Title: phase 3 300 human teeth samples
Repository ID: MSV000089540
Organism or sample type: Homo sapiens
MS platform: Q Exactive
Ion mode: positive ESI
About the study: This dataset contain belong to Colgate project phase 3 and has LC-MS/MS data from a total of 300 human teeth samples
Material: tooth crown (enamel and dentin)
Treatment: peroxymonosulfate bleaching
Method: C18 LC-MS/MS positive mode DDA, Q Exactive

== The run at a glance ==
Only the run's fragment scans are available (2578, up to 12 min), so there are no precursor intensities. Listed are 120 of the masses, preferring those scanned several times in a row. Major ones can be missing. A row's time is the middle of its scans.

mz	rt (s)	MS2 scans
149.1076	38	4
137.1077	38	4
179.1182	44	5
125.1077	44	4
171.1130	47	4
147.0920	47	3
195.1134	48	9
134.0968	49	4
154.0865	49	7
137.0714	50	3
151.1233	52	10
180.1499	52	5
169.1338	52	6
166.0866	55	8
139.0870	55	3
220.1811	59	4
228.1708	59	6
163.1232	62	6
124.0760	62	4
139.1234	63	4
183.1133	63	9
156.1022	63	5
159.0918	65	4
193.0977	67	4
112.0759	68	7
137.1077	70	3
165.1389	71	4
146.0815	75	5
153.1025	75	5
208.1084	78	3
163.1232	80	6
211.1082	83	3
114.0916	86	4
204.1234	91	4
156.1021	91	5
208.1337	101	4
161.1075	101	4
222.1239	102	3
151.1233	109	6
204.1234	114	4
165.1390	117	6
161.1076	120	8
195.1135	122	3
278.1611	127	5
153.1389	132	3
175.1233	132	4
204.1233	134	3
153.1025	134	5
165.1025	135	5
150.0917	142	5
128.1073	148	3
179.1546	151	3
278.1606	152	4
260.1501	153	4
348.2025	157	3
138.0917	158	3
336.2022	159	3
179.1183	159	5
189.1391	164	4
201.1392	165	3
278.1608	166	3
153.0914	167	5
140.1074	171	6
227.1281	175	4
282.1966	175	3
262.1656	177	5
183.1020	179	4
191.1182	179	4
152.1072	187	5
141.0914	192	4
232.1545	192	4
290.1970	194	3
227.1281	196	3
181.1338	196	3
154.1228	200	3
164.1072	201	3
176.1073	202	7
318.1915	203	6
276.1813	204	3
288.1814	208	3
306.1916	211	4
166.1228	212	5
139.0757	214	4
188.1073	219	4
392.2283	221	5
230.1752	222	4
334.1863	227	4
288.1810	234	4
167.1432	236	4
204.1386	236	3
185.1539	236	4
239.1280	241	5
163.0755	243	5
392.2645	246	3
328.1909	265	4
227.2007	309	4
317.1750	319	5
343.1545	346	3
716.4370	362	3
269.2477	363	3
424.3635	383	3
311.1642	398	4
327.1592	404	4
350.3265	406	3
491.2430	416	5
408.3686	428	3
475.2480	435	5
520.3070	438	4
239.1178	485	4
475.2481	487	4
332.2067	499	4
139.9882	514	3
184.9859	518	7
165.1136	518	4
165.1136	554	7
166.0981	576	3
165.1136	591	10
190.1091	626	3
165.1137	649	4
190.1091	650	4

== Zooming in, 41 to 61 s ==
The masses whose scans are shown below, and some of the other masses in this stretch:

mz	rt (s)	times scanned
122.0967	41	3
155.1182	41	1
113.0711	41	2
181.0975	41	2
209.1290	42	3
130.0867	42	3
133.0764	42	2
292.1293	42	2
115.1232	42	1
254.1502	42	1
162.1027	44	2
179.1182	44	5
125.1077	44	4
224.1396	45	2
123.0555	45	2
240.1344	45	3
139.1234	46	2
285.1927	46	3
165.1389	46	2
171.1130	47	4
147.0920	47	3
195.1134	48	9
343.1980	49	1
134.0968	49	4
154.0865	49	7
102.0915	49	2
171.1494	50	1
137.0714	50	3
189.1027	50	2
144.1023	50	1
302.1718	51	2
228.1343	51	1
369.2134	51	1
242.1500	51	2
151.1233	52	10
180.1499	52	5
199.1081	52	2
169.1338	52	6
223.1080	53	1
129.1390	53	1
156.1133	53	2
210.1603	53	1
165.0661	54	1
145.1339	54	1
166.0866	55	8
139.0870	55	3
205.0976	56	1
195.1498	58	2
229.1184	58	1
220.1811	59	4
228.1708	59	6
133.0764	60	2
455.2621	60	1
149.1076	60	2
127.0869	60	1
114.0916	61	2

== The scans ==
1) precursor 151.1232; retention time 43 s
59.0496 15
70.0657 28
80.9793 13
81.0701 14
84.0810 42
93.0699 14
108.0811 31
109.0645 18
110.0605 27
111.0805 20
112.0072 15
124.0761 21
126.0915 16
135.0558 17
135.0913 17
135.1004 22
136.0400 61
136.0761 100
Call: Ion formula probably C9H15N2+. A better scan would help confirm this. Much of the strong signal is not assigned to this ion.

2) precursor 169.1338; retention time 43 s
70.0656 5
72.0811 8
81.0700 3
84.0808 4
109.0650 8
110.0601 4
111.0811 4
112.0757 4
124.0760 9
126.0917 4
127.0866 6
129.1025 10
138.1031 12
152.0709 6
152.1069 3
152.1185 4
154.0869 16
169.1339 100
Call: Ion formula probably C9H17N2O+. May be an in-source fragment. (p = 0.68).
Assigned peaks: 169.1339 C9H17N2O+ (precursor); 152.1069 C9H14NO+ (loss of NH3); 129.1025 C6H13N2O+ (loss of C3H4); 127.0866 C6H11N2O+ (loss of C3H6); 126.0917 C7H12NO+ (loss of C2H5N); 124.0760 C7H10NO+ (loss of C2H7N); 112.0757 C6H10NO+ (loss of C3H7N); 111.0811 C7H11O+ (loss of C2H6N2); 110.0601 C6H8NO+ (loss of C3H9N); 109.0650 C7H9O+ (loss of C2H8N2); 84.0808 C5H10N+ (loss of C4H7NO); 81.0700 C6H9+ (loss of C3H8N2O); 72.0811 C4H10N+ (loss of C5H7NO); 70.0656 C4H8N+ (loss of C5H9NO)

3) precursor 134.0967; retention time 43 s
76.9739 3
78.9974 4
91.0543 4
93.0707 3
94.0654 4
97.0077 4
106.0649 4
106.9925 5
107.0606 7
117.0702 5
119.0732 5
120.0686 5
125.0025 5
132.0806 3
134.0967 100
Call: Composition C9H12N+; not identified further. May be an in-source fragment.

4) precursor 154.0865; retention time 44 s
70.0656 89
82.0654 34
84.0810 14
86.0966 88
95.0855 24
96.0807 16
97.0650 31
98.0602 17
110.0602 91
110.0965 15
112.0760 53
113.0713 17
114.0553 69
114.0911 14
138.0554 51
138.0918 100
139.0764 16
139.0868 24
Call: Ion formula probably C8H12NO2+. (p = 0.89).
Assigned peaks: 138.0554 C7H8NO2+ (loss of CH4); 114.0553 C5H8NO2+ (loss of C3H4); 112.0760 C6H10NO+ (loss of C2H2O); 110.0965 C7H12N+ (loss of CO2); 110.0602 C6H8NO+ (loss of C2H4O); 98.0602 C5H8NO+ (loss of C3H4O); 97.0650 C6H9O+ (loss of C2H3NO); 96.0807 C6H10N+ (loss of C2H2O2); 95.0855 C7H11+ (loss of CHNO2); 84.0810 C5H10N+ (loss of C3H2O2); 82.0654 C5H8N+ (loss of C3H4O2); 70.0656 C4H8N+ (loss of C4H4O2)

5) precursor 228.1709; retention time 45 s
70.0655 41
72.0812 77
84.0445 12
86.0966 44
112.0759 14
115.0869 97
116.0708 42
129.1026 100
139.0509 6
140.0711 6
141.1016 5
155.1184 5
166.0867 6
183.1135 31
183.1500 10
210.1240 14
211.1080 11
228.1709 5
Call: Ion formula probably C11H22N3O2+. (p = 0.87). Class: Carboxylic acids and derivatives.
Assigned peaks: 228.1709 C11H22N3O2+ (precursor); 183.1500 C10H19N2O+ (loss of CH3NO); 183.1135 C9H15N2O2+ (loss of C2H7N); 155.1184 C8H15N2O+ (loss of C3H7NO); 141.1016 C7H13N2O+ (loss of C4H9NO); 140.0711 C7H10NO2+ (loss of C4H12N2); 129.1026 C6H13N2O+ (loss of C5H9NO); 116.0708 C5H10NO2+ (loss of C6H12N2); 115.0869 C5H11N2O+ (loss of C6H11NO); 112.0759 C6H10NO+ (loss of C5H12N2O); 86.0966 C5H12N+ (loss of C6H10N2O2); 84.0445 C4H6NO+ (loss of C7H16N2O); 72.0812 C4H10N+ (loss of C7H12N2O2); 70.0655 C4H8N+ (loss of C7H14N2O2)

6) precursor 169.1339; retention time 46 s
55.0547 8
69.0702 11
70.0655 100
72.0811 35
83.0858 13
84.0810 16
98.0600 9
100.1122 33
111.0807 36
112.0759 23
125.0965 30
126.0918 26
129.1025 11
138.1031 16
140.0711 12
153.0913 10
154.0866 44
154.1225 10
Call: C9H17N2O+; most likely C9H16N2O as [M+H]+. No structure assigned. (p = 0.85).
Assigned peaks: 129.1025 C6H13N2O+ (loss of C3H4); 126.0918 C7H12NO+ (loss of C2H5N); 125.0965 C8H13O+ (loss of CH4N2); 112.0759 C6H10NO+ (loss of C3H7N); 111.0807 C7H11O+ (loss of C2H6N2); 100.1122 C6H14N+ (loss of C3H3NO); 98.0600 C5H8NO+ (loss of C4H9N); 84.0810 C5H10N+ (loss of C4H7NO); 83.0858 C6H11+ (loss of C3H6N2O); 72.0811 C4H10N+ (loss of C5H7NO); 70.0655 C4H8N+ (loss of C5H9NO); 69.0702 C5H9+ (loss of C4H8N2O); 55.0547 C4H7+ (loss of C5H10N2O)

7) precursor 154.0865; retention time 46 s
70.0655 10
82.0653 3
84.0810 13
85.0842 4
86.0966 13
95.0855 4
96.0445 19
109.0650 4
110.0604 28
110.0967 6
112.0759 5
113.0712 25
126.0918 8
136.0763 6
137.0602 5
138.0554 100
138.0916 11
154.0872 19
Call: Composition C8H12NO2+; not identified further. (p = 1.00).
Assigned peaks: 154.0872 C8H12NO2+ (precursor); 138.0554 C7H8NO2+ (loss of CH4); 137.0602 C8H9O2+ (loss of NH3); 136.0763 C8H10NO+ (loss of H2O); 126.0918 C7H12NO+ (loss of CO); 112.0759 C6H10NO+ (loss of C2H2O); 110.0967 C7H12N+ (loss of CO2); 110.0604 C6H8NO+ (loss of C2H4O); 96.0445 C5H6NO+ (loss of C3H6O); 84.0810 C5H10N+ (loss of C3H2O2); 70.0655 C4H8N+ (loss of C4H4O2)

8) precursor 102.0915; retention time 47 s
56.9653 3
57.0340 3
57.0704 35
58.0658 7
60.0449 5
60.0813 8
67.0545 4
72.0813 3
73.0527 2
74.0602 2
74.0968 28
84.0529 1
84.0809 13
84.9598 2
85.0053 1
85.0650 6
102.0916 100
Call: Composition C5H12NO+; not identified further. (p = 1.00).
Assigned peaks: 102.0916 C5H12NO+ (precursor); 85.0650 C5H9O+ (loss of NH3); 84.0809 C5H10N+ (loss of H2O); 74.0968 C4H12N+ (loss of CO); 74.0602 C3H8NO+ (loss of C2H4); 72.0813 C4H10N+ (loss of CH2O); 67.0545 C5H7+ (loss of H2O + NH3); 60.0813 C3H10N+ (loss of C2H2O); 60.0449 C2H6NO+ (loss of C3H6); 58.0658 C3H8N+ (loss of C2H4O); 57.0704 C4H9+ (loss of CH3NO); 57.0340 C3H5O+ (loss of C2H7N)

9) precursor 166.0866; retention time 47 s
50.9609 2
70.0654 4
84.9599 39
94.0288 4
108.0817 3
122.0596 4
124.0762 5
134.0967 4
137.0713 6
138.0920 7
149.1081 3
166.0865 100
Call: Ion formula probably C9H12NO2+.

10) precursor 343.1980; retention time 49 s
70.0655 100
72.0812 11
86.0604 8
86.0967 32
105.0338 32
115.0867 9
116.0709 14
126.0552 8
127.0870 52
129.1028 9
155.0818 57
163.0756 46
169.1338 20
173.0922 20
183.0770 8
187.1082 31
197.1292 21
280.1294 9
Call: C15H27N4O5+; most likely C15H26N4O5 as [M+H]+. No structure assigned. (p = 0.99). Class: Polypeptides.
Assigned peaks: 280.1294 C13H18N3O4+; 197.1292 C10H17N2O2+ (loss of C5H10N2O3); 187.1082 C8H15N2O3+ (loss of C7H12N2O2); 183.0770 C8H11N2O3+ (loss of C7H16N2O2); 173.0922 C7H13N2O3+ (loss of C8H14N2O2); 169.1338 C9H17N2O+ (loss of C6H10N2O4); 163.0756 C10H11O2+ (loss of C5H16N4O3); 155.0818 C7H11N2O2+ (loss of C8H16N2O3); 129.1028 C6H13N2O+; 127.0870 C6H11N2O+; 126.0552 C6H8NO2+; 116.0709 C5H10NO2+; 115.0867 C5H11N2O+; 105.0338 C7H5O+; 86.0967 C5H12N+; 86.0604 C4H8NO+; 72.0812 C4H10N+; 70.0655 C4H8N+

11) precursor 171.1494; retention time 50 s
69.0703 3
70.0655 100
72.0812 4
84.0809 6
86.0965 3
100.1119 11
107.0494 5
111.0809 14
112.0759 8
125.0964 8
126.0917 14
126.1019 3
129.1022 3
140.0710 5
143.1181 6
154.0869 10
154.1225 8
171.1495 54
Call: C9H19N2O+; most likely C9H18N2O as [M+H]+. No structure assigned. (p = 0.80). Class: Carboxylic acids and derivatives.
Assigned peaks: 171.1495 C9H19N2O+ (precursor); 154.1225 C9H16NO+ (loss of NH3); 143.1181 C7H15N2O+ (loss of C2H4); 126.0917 C7H12NO+ (loss of C2H7N); 125.0964 C8H13O+ (loss of CH6N2); 112.0759 C6H10NO+ (loss of C3H9N); 111.0809 C7H11O+ (loss of C2H8N2); 100.1119 C6H14N+ (loss of C3H5NO); 84.0809 C5H10N+ (loss of C4H9NO); 72.0812 C4H10N+ (loss of C5H9NO); 70.0655 C4H8N+ (loss of C5H11NO)

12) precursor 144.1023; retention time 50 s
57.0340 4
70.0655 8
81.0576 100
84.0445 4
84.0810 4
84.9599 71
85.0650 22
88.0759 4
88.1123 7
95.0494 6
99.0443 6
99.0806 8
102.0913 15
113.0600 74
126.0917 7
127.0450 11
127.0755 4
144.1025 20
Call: Composition C7H14NO2+; not identified further. (p = 0.97).
Assigned peaks: 144.1025 C7H14NO2+ (precursor); 126.0917 C7H12NO+ (loss of H2O); 113.0600 C6H9O2+ (loss of CH5N); 102.0913 C5H12NO+ (loss of C2H2O); 99.0806 C6H11O+ (loss of CH3NO); 99.0443 C5H7O2+ (loss of C2H7N); 95.0494 C6H7O+; 88.1123 C5H14N+ (loss of C2O2); 88.0759 C4H10NO+ (loss of C3H4O); 85.0650 C5H9O+ (loss of C2H5NO); 84.0810 C5H10N+ (loss of C2H4O2); 84.0445 C4H6NO+ (loss of C3H8O); 70.0655 C4H8N+ (loss of C3H6O2); 57.0340 C3H5O+ (loss of C4H9NO)

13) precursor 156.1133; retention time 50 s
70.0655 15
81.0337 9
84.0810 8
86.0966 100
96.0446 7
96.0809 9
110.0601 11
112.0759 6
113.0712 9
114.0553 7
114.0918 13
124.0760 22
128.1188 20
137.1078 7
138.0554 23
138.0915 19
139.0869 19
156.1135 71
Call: Composition C7H14N3O+; not identified further. (p = 1.00).
Assigned peaks: 156.1135 C7H14N3O+ (precursor); 139.0869 C7H11N2O+ (loss of NH3); 128.1188 C6H14N3+ (loss of CO); 114.0918 C6H12NO+ (loss of CH2N2); 113.0712 C5H9N2O+ (loss of C2H5N); 112.0759 C6H10NO+ (loss of CH4N2); 110.0601 C6H8NO+ (loss of CH6N2); 96.0809 C6H10N+ (loss of CH4N2O); 96.0446 C5H6NO+ (loss of C2H8N2); 86.0966 C5H12N+ (loss of C2H2N2O); 84.0810 C5H10N+ (loss of C2H4N2O); 81.0337 C5H5O+ (loss of C2H9N3); 70.0655 C4H8N+ (loss of C3H6N2O)

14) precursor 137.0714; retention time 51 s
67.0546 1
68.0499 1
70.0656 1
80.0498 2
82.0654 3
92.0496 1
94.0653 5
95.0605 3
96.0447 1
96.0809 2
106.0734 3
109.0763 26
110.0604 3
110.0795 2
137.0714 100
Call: Composition C7H9N2O+; not identified further. (p = 1.00).
Assigned peaks: 137.0714 C7H9N2O+ (precursor); 110.0604 C6H8NO+ (loss of HCN); 109.0763 C6H9N2+ (loss of CO); 95.0605 C5H7N2+ (loss of C2H2O); 94.0653 C6H8N+ (loss of HNCO); 82.0654 C5H8N+ (loss of C2HNO); 80.0498 C5H6N+ (loss of C2H3NO); 68.0499 C4H6N+ (loss of C3H3NO)

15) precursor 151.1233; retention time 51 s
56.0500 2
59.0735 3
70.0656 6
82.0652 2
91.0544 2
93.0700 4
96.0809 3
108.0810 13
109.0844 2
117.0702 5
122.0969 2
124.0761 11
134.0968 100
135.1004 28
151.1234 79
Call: Composition C9H15N2+; not identified further. (p = 0.97).
Assigned peaks: 151.1234 C9H15N2+ (precursor); 134.0968 C9H12N+ (loss of NH3); 108.0810 C7H10N+ (loss of C2H5N); 93.0700 C7H9+ (loss of C2H6N2); 70.0656 C4H8N+ (loss of C5H7N)

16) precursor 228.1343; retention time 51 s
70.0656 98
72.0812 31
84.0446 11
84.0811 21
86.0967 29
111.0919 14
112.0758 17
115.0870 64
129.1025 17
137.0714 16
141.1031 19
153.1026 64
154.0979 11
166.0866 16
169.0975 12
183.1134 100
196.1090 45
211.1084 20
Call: C10H18N3O3+; most likely C10H17N3O3 as [M+H]+. No structure assigned. (p = 0.85).
Assigned peaks: 211.1084 C10H15N2O3+ (loss of NH3); 196.1090 C9H14N3O2+ (loss of CH4O); 183.1134 C9H15N2O2+ (loss of CH3NO); 169.0975 C8H13N2O2+ (loss of C2H5NO); 166.0866 C9H12NO2+ (loss of CH6N2O); 154.0979 C7H12N3O+ (loss of C3H6O2); 153.1026 C8H13N2O+ (loss of C2H5NO2); 141.1031 C7H13N2O+ (loss of C3H5NO2); 137.0714 C7H9N2O+ (loss of C3H9NO2); 129.1025 C6H13N2O+ (loss of C4H5NO2); 115.0870 C5H11N2O+ (loss of C5H7NO2); 112.0758 C6H10NO+ (loss of C4H8N2O2); 111.0919 C6H11N2+ (loss of C4H7NO3); 86.0967 C5H12N+ (loss of C5H6N2O3); 84.0811 C5H10N+ (loss of C5H8N2O3); 84.0446 C4H6NO+ (loss of C6H12N2O2); 72.0812 C4H10N+ (loss of C6H8N2O3); 70.0656 C4H8N+ (loss of C6H10N2O3)

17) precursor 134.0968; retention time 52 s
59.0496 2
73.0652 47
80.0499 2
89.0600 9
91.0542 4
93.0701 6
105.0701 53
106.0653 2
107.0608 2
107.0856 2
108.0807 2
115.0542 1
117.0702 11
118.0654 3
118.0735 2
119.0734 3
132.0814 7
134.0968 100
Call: Composition C9H12N+; not identified further. (p = 1.00).
Assigned peaks: 134.0968 C9H12N+ (precursor); 118.0654 C8H8N+ (loss of CH4); 117.0702 C9H9+ (loss of NH3); 105.0701 C8H9+ (loss of CH3N); 93.0701 C7H9+ (loss of C2H3N); 91.0542 C7H7+ (loss of C2H5N)

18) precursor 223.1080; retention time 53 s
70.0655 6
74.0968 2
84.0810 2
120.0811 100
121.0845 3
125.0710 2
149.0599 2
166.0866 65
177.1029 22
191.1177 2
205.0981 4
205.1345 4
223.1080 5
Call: Glycyl-L-phenylalanine, C11H14N2O3, [M+H]+, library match (level 2). SMILES NCC(=O)NC(Cc1ccccc1)C(=O)O A positional isomer or stereoisomer could give the same spectrum.
Assigned peaks: 223.1080 C11H15N2O3+ (precursor); 205.0981 C11H13N2O2+ (loss of H2O); 177.1029 C10H13N2O+ (loss of CH2O2); 166.0866 C9H12NO2+ (loss of C2H3NO); 149.0599 C9H9O2+ (loss of C2H6N2O); 120.0811 C8H10N+ phenylalanine immonium

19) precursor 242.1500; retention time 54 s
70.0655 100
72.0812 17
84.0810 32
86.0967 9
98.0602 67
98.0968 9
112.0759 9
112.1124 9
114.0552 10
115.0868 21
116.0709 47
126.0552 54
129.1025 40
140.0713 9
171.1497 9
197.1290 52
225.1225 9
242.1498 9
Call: Composition C11H20N3O3+; not identified further. (p = 1.00).
Assigned peaks: 242.1498 C11H20N3O3+ (precursor); 197.1290 C10H17N2O2+ (loss of CH3NO); 171.1497 C9H19N2O+ (loss of C2HNO2); 140.0713 C7H10NO2+ (loss of C4H10N2O); 129.1025 C6H13N2O+ (loss of C5H7NO2); 126.0552 C6H8NO2+ (loss of C5H12N2O); 116.0709 C5H10NO2+ (loss of C6H10N2O); 115.0868 C5H11N2O+ (loss of C6H9NO2); 114.0552 C5H8NO2+ (loss of C6H12N2O); 112.1124 C7H14N+ (loss of C4H6N2O3); 112.0759 C6H10NO+ (loss of C5H10N2O2); 98.0968 C6H12N+ (loss of C5H8N2O3); 98.0602 C5H8NO+ (loss of C6H12N2O2); 86.0967 C5H12N+ (loss of C6H8N2O3); 84.0810 C5H10N+ (loss of C6H10N2O3); 72.0812 C4H10N+ (loss of C7H10N2O3); 70.0655 C4H8N+ (loss of C7H12N2O3)

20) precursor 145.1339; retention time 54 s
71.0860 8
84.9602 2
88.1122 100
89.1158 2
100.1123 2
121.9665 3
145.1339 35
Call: C7H17N2O+; most likely C7H16N2O as [M+H]+. No structure assigned. (p = 0.99). Class: Carboxylic acids and derivatives.
Assigned peaks: 145.1339 C7H17N2O+ (precursor); 88.1122 C5H14N+ (loss of C2H3NO); 71.0860 C5H11+ (loss of C2H6N2O)

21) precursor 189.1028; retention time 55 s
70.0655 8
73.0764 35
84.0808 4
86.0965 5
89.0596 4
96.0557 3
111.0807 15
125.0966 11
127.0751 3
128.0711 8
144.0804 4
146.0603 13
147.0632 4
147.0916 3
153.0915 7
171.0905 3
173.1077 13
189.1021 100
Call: Composition C11H13N2O+; not identified further. (p = 0.92).
Assigned peaks: 189.1021 C11H13N2O+ (precursor); 147.0916 C9H11N2+ (loss of C2H2O); 146.0603 C9H8NO+ (loss of C2H5N); 144.0804 C10H10N+ (loss of CH3NO); 111.0807 C7H11O+ (loss of C4H2N2); 84.0808 C5H10N+ (loss of C6H3NO); 73.0764 C3H9N2+ (loss of C8H4O); 70.0655 C4H8N+ (loss of C7H5NO)

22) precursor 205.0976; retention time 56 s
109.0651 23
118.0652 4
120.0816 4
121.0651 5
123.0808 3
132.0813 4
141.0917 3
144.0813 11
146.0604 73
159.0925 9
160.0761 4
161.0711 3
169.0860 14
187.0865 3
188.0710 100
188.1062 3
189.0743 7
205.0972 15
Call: C11H12N2O2, [M+H]+: Tryptophan or an isomer (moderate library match). NC(Cc1c[nH]c2ccccc12)C(=O)O The isomer O=C(O)CNCc1c[nH]c2ccccc12 fits about as well.
Assigned peaks: 205.0972 C11H13N2O2+ (precursor); 188.0710 C11H10NO2+ (loss of NH3); 160.0761 C10H10NO+ (loss of CH3NO); 159.0925 C10H11N2+ (loss of CH2O2); 146.0604 C9H8NO+ (loss of C2H5NO); 144.0813 C10H10N+ (loss of CH3NO2); 132.0813 C9H10N+ (loss of C2H3NO2); 118.0652 C8H8N+ (loss of C3H5NO2)

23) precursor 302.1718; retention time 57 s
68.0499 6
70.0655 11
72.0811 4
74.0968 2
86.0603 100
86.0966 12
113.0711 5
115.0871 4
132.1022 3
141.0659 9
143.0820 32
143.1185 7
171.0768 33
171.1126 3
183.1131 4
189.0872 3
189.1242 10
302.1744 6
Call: C13H24N3O5+; most likely C13H23N3O5 as [M+H]+. No structure assigned. (p = 0.97).
Chance of each structure for C13H23N3O5 [M+H]+: CC(C)CC(NC(=O)CNC(=O)C1CC(O)CN1)C(=O)O (in silico), p=0.10; CCC(C)C(NC(=O)CNC(=O)C1CC(O)CN1)C(=O)O (in silico), p=0.06; something else, p=0.84
Assigned peaks: 302.1744 C13H24N3O5+ (precursor); 189.1242 C8H17N2O3+ (loss of C5H7NO2); 183.1131 C9H15N2O2+ (loss of C4H9NO3); 171.0768 C7H11N2O3+ (loss of C6H13NO2); 143.1185 C7H15N2O+ (loss of C6H9NO4); 143.0820 C6H11N2O2+ (loss of C7H13NO3); 141.0659 C6H9N2O2+ (loss of C7H15NO3); 113.0711 C5H9N2O+ (loss of C8H15NO4); 86.0966 C5H12N+; 86.0603 C4H8NO+; 72.0811 C4H10N+; 70.0655 C4H8N+; 68.0499 C4H6N+

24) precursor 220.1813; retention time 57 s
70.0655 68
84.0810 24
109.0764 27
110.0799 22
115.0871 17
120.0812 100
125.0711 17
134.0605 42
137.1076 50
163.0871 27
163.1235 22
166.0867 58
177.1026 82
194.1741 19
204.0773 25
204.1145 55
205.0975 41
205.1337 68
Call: Ion formula probably C13H22N3+. Much of the strong signal is not assigned to this ion.

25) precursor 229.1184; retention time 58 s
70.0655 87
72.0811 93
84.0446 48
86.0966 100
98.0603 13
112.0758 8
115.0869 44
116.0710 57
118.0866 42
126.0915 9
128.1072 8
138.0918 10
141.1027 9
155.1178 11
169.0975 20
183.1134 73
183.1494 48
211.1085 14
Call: Formula C10H16N2O4, ion [M+H]+. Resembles Pyroglutamylvaline (CC(C)C(NC(=O)C1CCC(=O)N1)C(=O)O) but not peak for peak; possibly an isomer.
Assigned peaks: 211.1085 C10H15N2O3+ (loss of H2O); 183.1134 C9H15N2O2+ (loss of CH2O2); 155.1178 C8H15N2O+ (loss of C2H2O3); 138.0918 C8H12NO+ (loss of C2H5NO3); 118.0866 C5H12NO2+ (loss of C5H5NO2); 116.0710 C5H10NO2+ (loss of C5H7NO2); 86.0966 C5H12N+ (loss of C5H5NO4); 84.0446 C4H6NO+ (loss of C6H11NO3); 72.0811 C4H10N+ (loss of C6H7NO4); 70.0655 C4H8N+ (loss of C6H9NO4)

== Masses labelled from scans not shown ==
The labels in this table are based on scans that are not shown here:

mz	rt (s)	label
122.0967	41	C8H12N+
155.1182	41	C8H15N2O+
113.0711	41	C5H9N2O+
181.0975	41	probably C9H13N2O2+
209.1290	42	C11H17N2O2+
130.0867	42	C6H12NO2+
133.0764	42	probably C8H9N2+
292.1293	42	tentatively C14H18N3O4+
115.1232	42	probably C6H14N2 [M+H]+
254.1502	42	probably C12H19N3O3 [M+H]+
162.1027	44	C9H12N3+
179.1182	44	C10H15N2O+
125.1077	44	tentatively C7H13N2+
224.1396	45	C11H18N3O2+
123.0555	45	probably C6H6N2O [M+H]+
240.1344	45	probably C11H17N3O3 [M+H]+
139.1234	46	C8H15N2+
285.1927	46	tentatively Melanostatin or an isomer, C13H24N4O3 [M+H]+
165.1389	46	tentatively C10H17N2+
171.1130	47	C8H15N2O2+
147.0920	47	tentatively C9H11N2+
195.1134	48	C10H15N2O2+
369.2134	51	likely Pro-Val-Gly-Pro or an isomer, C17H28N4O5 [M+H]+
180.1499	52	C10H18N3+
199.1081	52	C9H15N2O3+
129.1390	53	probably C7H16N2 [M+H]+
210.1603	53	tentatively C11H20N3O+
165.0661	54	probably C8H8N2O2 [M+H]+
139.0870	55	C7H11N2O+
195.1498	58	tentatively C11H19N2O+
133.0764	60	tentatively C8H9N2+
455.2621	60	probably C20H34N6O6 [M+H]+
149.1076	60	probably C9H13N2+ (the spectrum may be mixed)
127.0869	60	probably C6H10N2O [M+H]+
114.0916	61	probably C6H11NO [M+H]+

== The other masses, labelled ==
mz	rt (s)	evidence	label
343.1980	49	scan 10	probably C15H26N4O5 [M+H]+
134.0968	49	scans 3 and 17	probably C9H12N+
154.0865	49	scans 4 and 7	tentatively C8H12NO2+
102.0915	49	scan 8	C5H12NO+
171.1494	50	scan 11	probably C9H18N2O [M+H]+
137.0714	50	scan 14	C7H9N2O+
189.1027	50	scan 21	C11H13N2O+
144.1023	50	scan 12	C7H14NO2+
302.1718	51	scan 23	probably C13H23N3O5 [M+H]+
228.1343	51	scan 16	probably C10H17N3O3 [M+H]+
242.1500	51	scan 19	C11H20N3O3+
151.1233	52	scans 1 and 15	tentatively C9H15N2+ (the spectrum may be mixed)
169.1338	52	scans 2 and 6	probably C9H16N2O [M+H]+
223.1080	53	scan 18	putatively Glycyl-L-phenylalanine, C11H14N2O3 [M+H]+
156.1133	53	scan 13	C7H14N3O+
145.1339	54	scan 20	probably C7H16N2O [M+H]+
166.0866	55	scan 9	tentatively C9H12NO2+
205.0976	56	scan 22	tentatively Tryptophan or an isomer, C11H12N2O2 [M+H]+
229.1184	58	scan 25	tentatively Pyroglutamylvaline or an isomer, C10H16N2O4 [M+H]+
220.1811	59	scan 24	tentatively C13H22N3+ (the spectrum may be mixed)
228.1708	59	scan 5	tentatively C11H22N3O2+